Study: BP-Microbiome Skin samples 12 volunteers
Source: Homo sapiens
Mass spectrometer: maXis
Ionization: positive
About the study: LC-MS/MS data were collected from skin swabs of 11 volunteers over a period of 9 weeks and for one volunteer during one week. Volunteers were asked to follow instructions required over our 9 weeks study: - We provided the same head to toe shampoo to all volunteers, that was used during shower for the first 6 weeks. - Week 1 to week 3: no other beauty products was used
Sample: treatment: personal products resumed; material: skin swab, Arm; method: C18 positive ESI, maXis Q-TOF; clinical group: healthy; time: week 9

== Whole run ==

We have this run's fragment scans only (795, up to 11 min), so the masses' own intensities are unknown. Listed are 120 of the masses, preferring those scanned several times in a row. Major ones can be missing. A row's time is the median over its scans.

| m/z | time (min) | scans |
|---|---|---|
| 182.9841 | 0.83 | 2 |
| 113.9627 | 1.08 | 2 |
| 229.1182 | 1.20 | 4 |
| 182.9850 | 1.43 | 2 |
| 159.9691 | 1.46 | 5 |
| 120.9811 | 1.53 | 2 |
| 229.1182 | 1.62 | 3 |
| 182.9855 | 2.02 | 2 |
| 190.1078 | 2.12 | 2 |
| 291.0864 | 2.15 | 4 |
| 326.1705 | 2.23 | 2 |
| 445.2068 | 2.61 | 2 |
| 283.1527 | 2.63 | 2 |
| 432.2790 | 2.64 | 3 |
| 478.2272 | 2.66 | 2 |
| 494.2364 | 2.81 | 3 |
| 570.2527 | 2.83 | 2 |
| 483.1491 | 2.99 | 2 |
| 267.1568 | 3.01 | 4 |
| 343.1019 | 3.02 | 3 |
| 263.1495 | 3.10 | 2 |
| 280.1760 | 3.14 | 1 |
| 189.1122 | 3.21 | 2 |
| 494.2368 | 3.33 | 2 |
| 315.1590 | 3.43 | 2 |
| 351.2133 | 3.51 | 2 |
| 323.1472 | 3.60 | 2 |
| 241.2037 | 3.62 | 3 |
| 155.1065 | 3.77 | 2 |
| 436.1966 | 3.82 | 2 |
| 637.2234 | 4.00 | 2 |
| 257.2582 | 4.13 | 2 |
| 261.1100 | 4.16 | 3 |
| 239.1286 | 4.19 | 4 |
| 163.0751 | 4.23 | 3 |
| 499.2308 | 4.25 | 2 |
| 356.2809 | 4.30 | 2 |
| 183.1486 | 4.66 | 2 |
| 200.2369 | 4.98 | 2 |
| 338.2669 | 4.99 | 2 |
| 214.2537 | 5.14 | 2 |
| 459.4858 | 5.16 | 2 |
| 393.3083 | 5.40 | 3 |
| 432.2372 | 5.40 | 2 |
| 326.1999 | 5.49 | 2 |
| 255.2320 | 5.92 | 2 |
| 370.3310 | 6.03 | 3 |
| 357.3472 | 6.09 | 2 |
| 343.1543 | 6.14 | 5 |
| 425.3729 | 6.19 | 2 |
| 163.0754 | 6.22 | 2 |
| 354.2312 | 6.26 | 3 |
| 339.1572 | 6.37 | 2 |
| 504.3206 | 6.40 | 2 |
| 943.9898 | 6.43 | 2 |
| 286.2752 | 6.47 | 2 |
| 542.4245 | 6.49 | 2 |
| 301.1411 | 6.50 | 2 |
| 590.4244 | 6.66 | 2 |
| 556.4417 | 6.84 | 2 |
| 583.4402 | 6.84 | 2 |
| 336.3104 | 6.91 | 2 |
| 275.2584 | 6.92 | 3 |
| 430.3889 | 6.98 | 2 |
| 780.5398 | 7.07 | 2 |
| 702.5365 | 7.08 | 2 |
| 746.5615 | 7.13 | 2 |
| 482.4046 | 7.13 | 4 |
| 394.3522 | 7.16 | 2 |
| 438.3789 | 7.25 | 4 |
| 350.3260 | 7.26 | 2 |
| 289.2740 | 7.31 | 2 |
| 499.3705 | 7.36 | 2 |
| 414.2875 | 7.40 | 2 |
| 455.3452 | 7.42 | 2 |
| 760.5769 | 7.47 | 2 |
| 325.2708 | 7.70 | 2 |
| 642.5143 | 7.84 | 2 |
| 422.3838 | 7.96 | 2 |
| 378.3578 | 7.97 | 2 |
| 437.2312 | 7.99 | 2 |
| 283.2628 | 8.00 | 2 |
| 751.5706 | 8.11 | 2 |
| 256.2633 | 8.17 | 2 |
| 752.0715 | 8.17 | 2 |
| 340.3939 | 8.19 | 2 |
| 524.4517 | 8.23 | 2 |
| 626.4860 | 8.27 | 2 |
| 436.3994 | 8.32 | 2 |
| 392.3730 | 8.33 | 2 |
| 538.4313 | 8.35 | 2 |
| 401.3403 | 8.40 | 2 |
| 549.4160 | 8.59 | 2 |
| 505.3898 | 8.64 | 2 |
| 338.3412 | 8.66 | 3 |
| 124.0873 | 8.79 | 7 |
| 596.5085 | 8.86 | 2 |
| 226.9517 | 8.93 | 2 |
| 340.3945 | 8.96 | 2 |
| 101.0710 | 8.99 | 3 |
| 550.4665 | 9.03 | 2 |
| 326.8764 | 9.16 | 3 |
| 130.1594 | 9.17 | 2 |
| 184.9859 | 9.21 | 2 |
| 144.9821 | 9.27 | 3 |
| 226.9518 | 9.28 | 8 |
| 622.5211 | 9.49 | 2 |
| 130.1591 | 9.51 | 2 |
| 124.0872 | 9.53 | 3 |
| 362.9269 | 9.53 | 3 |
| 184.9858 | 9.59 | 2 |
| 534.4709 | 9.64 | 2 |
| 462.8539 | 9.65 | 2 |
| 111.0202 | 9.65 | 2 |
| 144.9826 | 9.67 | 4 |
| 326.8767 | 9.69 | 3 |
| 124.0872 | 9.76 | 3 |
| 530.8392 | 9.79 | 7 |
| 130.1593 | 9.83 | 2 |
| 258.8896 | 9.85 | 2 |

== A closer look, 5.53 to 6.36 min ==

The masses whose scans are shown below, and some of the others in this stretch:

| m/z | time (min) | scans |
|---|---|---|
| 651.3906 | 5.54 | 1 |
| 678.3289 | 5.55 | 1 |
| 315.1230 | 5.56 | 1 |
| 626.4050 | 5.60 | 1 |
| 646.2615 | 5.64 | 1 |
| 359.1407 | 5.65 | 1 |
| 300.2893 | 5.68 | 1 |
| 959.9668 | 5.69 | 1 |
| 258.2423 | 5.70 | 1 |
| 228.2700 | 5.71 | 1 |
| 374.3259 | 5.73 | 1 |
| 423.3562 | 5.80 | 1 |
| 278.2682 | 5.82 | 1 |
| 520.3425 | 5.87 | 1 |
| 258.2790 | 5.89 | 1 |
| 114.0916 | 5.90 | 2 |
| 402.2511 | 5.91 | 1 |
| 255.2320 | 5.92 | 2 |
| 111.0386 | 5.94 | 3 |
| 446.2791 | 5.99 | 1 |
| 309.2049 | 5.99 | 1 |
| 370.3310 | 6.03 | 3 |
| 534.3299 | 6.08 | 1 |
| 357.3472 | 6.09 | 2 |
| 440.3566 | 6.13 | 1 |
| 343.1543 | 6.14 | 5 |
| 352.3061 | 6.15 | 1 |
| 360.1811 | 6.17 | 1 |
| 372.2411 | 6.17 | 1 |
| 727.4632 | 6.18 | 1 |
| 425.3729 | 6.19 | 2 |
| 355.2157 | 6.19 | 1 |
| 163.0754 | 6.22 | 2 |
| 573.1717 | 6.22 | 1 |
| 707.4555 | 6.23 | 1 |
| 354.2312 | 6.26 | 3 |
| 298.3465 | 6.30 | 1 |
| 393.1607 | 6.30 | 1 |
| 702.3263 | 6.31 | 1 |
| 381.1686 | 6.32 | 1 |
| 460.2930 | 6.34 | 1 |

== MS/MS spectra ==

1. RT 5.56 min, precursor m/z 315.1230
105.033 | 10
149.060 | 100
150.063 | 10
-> Likely Diethylene glycol dibenzoate, O=C(OCCOCCOC(=O)c1ccccc1)c1ccccc1 (C18H18O5, [M+H]+). This scan alone may not settle the call.
Candidates for C18H18O5 [M+H]+, with the chance of each:
Diethylene glycol dibenzoate, O=C(OCCOCCOC(=O)c1ccccc1)c1ccccc1, p=0.87
not listed, p=0.13
Assigned peaks:
105.033 C7H5O+ benzoyl
149.060 C9H9O2+

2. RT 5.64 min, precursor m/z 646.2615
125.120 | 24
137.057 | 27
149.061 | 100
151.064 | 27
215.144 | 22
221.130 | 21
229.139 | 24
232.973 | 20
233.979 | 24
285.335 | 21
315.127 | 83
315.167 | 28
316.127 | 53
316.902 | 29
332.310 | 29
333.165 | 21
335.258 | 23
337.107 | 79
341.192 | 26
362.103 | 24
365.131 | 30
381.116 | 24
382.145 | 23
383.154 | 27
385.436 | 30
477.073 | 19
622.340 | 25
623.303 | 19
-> Appears at about the same time as scan 1, and the two masses fit one molecule, C18H18O5, as [M+H]+ there and [2M+NH4]+ here. That would make the ion C36H40NO10+.
Assigned peaks:
215.144 C15H19O+
315.127 C11H23O10+
333.165 C26H21+
337.107 C20H17O5+
341.192 C25H25O+
362.103 C21H16NO5+
381.116 C18H21O9+
382.145 C25H20NO3+

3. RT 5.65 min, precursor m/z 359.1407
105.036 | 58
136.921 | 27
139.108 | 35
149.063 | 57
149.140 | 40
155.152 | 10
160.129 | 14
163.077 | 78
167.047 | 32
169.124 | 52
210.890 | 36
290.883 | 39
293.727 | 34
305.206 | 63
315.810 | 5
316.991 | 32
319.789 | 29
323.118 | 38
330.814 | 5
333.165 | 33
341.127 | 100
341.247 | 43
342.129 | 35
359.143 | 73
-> Losses from the precursor: 2 H2O to 323.118. Small ions: 149.140 C5H17N4O+.

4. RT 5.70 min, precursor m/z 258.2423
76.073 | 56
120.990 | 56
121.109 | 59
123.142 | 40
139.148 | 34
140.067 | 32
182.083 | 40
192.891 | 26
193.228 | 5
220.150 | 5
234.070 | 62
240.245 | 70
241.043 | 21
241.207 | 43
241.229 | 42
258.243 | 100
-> Ion formula C15H32NO2+; adduct and structure open. This scan alone may not settle the call. Much of the strong signal is not assigned to this ion.

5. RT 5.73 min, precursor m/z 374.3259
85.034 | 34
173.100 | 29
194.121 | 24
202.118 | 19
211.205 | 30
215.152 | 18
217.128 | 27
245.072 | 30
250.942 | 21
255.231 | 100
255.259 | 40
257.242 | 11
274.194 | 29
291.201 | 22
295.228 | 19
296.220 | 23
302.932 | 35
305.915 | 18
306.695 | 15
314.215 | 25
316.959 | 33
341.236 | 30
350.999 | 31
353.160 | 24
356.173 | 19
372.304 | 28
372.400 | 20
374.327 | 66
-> Ion formula probably C21H44NO4+. This scan alone may not settle the call. Much of the strong signal is not assigned to this ion.

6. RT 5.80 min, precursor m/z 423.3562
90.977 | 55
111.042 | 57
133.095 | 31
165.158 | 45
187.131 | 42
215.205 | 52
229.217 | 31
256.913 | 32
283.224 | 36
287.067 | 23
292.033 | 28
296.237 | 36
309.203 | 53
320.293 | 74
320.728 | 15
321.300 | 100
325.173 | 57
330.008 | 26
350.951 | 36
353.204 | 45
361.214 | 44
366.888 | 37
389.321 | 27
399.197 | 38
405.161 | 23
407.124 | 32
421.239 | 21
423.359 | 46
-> Ion formula probably C25H47N2O3+. This scan alone may not settle the call. Much of the strong signal is not assigned to this ion.

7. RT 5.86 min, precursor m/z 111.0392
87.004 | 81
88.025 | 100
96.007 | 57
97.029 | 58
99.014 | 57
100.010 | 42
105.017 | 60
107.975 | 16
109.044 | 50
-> Unassigned.

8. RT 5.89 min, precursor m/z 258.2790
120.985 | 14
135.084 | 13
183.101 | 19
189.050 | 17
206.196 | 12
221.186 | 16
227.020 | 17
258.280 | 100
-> Ion formula probably C16H36NO+. This scan alone may not settle the call.

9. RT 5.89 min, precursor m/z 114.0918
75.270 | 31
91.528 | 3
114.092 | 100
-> Ion formula probably C6H12NO+. This scan alone may not settle the call.

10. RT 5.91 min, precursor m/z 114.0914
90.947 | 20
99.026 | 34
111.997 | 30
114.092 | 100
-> Ion formula probably C6H12NO+.

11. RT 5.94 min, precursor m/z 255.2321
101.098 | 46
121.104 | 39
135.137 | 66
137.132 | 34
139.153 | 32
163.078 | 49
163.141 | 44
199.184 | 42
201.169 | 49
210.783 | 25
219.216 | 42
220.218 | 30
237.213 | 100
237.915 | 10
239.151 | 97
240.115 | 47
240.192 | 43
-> Ion formula probably C16H31O2+. This scan alone may not settle the call. Much of the strong signal is not assigned to this ion.

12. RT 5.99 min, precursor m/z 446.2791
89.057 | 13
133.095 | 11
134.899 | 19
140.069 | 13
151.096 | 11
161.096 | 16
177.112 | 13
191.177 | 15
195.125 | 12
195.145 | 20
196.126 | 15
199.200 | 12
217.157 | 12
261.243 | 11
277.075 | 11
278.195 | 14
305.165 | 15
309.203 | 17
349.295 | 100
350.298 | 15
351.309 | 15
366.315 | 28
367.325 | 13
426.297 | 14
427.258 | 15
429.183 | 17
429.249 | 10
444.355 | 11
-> Ion formula probably C19H44NO8S+. This scan alone may not settle the call.

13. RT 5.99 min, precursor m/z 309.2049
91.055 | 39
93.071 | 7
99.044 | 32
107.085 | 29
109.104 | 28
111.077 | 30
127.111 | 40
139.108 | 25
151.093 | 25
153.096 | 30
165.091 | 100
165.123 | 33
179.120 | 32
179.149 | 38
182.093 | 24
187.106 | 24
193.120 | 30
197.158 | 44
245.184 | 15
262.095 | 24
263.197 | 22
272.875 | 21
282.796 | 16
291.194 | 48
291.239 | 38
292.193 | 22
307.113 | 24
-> Ion formula probably C18H29O4+. This scan alone may not settle the call. Much of the strong signal is not assigned to this ion.

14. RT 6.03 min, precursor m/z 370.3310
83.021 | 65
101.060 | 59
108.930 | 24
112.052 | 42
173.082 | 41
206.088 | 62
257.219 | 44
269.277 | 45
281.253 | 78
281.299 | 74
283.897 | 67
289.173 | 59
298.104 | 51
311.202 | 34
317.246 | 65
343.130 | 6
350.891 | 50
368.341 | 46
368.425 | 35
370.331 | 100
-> Ion formula probably C22H44NO3+. This scan alone may not settle the call. Much of the strong signal is not assigned to this ion.

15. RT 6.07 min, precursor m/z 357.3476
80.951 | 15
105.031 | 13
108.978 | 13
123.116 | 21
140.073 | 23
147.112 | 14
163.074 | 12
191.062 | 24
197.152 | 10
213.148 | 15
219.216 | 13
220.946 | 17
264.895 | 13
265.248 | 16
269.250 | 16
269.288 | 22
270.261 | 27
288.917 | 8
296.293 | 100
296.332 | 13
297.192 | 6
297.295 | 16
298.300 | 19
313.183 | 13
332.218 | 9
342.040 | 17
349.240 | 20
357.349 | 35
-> Ion formula probably C21H45N2O2+. This ion alone may not settle the call.

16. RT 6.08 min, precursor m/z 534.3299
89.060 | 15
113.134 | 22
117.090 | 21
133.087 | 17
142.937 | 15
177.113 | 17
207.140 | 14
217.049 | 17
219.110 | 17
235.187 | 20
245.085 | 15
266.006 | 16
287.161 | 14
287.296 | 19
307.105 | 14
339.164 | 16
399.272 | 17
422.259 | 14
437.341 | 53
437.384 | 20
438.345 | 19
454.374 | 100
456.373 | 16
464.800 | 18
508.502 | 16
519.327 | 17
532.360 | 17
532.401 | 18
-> Ion formula probably C23H52NO10S+. This scan alone may not settle the call.

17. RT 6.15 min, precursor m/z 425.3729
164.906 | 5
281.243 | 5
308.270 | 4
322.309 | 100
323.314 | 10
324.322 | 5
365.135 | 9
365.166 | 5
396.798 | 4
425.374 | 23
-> Ion formula probably C25H49N2O3+.
Candidates, with the chance of each:
CCCCCCCCC=CCCCCCCCC(=O)NCCC[N+](C)(C)CC(=O)[O-] as [M+H]+, p=0.38
CCCCCCCCC=CCCCCCCCC(=O)NCCC[N+](C)(C)CC(=O)O as [M]+, p=0.03
not listed, p=0.59
Assigned peaks:
322.309 C21H40NO+
425.374 precursor

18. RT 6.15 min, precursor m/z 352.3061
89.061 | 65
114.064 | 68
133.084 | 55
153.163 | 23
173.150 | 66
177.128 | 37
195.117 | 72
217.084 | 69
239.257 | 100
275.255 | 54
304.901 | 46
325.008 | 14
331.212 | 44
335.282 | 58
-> Ion formula C18H42NO5+; adduct and structure open. This scan alone may not settle the call. Much of the strong signal is not assigned to this ion.

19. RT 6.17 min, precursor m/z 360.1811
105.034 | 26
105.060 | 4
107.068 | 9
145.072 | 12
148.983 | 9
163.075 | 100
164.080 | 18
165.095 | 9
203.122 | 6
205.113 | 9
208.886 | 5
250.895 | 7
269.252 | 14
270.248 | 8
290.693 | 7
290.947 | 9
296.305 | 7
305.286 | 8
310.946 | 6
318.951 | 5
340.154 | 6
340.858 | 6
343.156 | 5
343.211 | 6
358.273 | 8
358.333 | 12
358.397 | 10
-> C20H26NO5+; most likely C20H25NO5 as [M+H]+. No structure assigned.
Assigned peaks:
105.034 C7H5O+
163.075 C10H11O2+
343.156 C20H23O5+ loss of NH3

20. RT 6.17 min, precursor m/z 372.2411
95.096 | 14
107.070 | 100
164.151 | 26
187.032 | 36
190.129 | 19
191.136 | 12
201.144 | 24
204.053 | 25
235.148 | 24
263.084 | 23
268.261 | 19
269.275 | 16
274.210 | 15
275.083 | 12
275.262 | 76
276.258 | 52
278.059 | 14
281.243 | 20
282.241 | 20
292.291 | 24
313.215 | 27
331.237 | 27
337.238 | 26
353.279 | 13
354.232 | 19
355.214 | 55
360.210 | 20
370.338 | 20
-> Ion formula C16H38NO6S+; adduct and structure open. This scan alone may not settle the call. Much of the strong signal is not assigned to this ion.

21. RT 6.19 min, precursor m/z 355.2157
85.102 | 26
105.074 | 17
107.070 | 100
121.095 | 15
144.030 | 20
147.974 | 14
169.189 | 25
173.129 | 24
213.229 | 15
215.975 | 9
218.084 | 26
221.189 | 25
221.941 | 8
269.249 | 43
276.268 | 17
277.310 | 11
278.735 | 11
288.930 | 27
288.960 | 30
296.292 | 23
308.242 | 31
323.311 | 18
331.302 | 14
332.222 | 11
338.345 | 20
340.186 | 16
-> Ion formula probably C16H35O6S+. This scan alone may not settle the call. Much of the strong signal is not assigned to this ion.

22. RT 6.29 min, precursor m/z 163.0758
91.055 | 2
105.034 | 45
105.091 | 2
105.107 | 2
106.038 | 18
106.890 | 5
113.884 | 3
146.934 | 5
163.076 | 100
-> C10H11O2+; most likely C10H10O2 as [M+H]+. No structure assigned.
Assigned peaks:
91.055 C7H7+ loss of C3H4O2
105.034 C7H5O+ loss of C3H6O
163.076 precursor

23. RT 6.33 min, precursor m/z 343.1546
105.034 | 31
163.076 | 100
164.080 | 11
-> [M+H]+ of C20H22O5; best candidate, uncertain: Di(propylene glycol) dibenzoate, CC(COCC(C)OC(=O)c1ccccc1)OC(=O)c1ccccc1. This scan alone may not settle the call.
Candidates for C20H22O5 [M+H]+, with the chance of each:
Di(propylene glycol) dibenzoate, CC(COCC(C)OC(=O)c1ccccc1)OC(=O)c1ccccc1, p=0.56
2-(2-benzoyloxypropoxy)propyl benzoate, CC(COC(=O)c1ccccc1)OCC(C)OC(=O)c1ccccc1, p=0.06
3-(3-benzoyloxypropoxy)propyl benzoate, O=C(OCCCOCCCOC(=O)c1ccccc1)c1ccccc1, p=0.05
not listed, p=0.33
Assigned peaks:
105.034 C7H5O+
163.076 C10H11O2+

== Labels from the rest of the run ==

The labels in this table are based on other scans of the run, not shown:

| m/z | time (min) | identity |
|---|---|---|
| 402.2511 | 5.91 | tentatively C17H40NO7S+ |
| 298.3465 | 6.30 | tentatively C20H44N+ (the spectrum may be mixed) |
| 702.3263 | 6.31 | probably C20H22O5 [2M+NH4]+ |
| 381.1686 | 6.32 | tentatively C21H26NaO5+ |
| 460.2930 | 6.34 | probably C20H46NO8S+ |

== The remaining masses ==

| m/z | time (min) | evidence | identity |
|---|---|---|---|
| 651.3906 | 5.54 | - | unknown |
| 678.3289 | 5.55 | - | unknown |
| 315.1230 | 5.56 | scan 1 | likely Diethylene glycol dibenzoate, C18H18O5 [M+H]+, usually a lab contaminant |
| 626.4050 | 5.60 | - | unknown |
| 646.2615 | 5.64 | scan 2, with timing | probably [2M+NH4]+ of the molecule that gives 315.1230 (likely Diethylene glycol dibenzoate), usually a lab contaminant |
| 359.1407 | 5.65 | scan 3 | unknown |
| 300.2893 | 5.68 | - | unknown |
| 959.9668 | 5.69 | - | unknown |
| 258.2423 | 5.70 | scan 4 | probably C15H32NO2+ (the spectrum may be mixed) |
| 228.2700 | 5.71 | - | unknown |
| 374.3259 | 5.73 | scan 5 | tentatively C21H44NO4+ (the spectrum may be mixed) |
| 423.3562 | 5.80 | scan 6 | tentatively C25H47N2O3+ (the spectrum may be mixed) |
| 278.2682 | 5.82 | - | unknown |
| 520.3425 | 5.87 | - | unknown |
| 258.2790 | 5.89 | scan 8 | tentatively C16H36NO+ |
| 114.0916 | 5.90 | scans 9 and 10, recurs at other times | tentatively C6H12NO+ (perhaps background, or a peak's tail) |
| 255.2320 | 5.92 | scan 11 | tentatively C16H31O2+ (the spectrum may be mixed) |
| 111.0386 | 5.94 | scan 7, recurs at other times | unknown (perhaps background, or a peak's tail) |
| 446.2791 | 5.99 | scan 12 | tentatively C19H44NO8S+ |
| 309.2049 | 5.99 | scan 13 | tentatively C18H29O4+ (the spectrum may be mixed) |
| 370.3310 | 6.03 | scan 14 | tentatively C22H44NO3+ (the spectrum may be mixed) |
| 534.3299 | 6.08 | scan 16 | tentatively C23H52NO10S+ |
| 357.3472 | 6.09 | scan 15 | tentatively C21H45N2O2+ |
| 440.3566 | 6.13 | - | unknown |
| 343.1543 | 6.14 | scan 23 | tentatively Di(propylene glycol) dibenzoate, C20H22O5 [M+H]+, usually a lab contaminant |
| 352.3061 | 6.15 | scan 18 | probably C18H42NO5+ (the spectrum may be mixed) |
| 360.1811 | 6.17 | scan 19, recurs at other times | probably C20H25NO5 [M+H]+ (perhaps background, or a peak's tail) |
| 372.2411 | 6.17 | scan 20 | probably C16H38NO6S+ (the spectrum may be mixed) |
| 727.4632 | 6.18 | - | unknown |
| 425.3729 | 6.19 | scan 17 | tentatively C25H49N2O3+ |
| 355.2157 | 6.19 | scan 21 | tentatively C16H35O6S+ (the spectrum may be mixed) |
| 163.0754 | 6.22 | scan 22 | probably C10H10O2 [M+H]+ |
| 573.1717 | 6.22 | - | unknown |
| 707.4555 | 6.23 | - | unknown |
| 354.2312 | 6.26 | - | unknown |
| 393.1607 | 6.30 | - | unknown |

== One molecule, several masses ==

- At 5.56 min, 2 masses probably come from one molecule, likely Diethylene glycol dibenzoate (C18H18O5), usually a lab contaminant: 315.1230 [M+H]+ and 646.2615 [2M+NH4]+.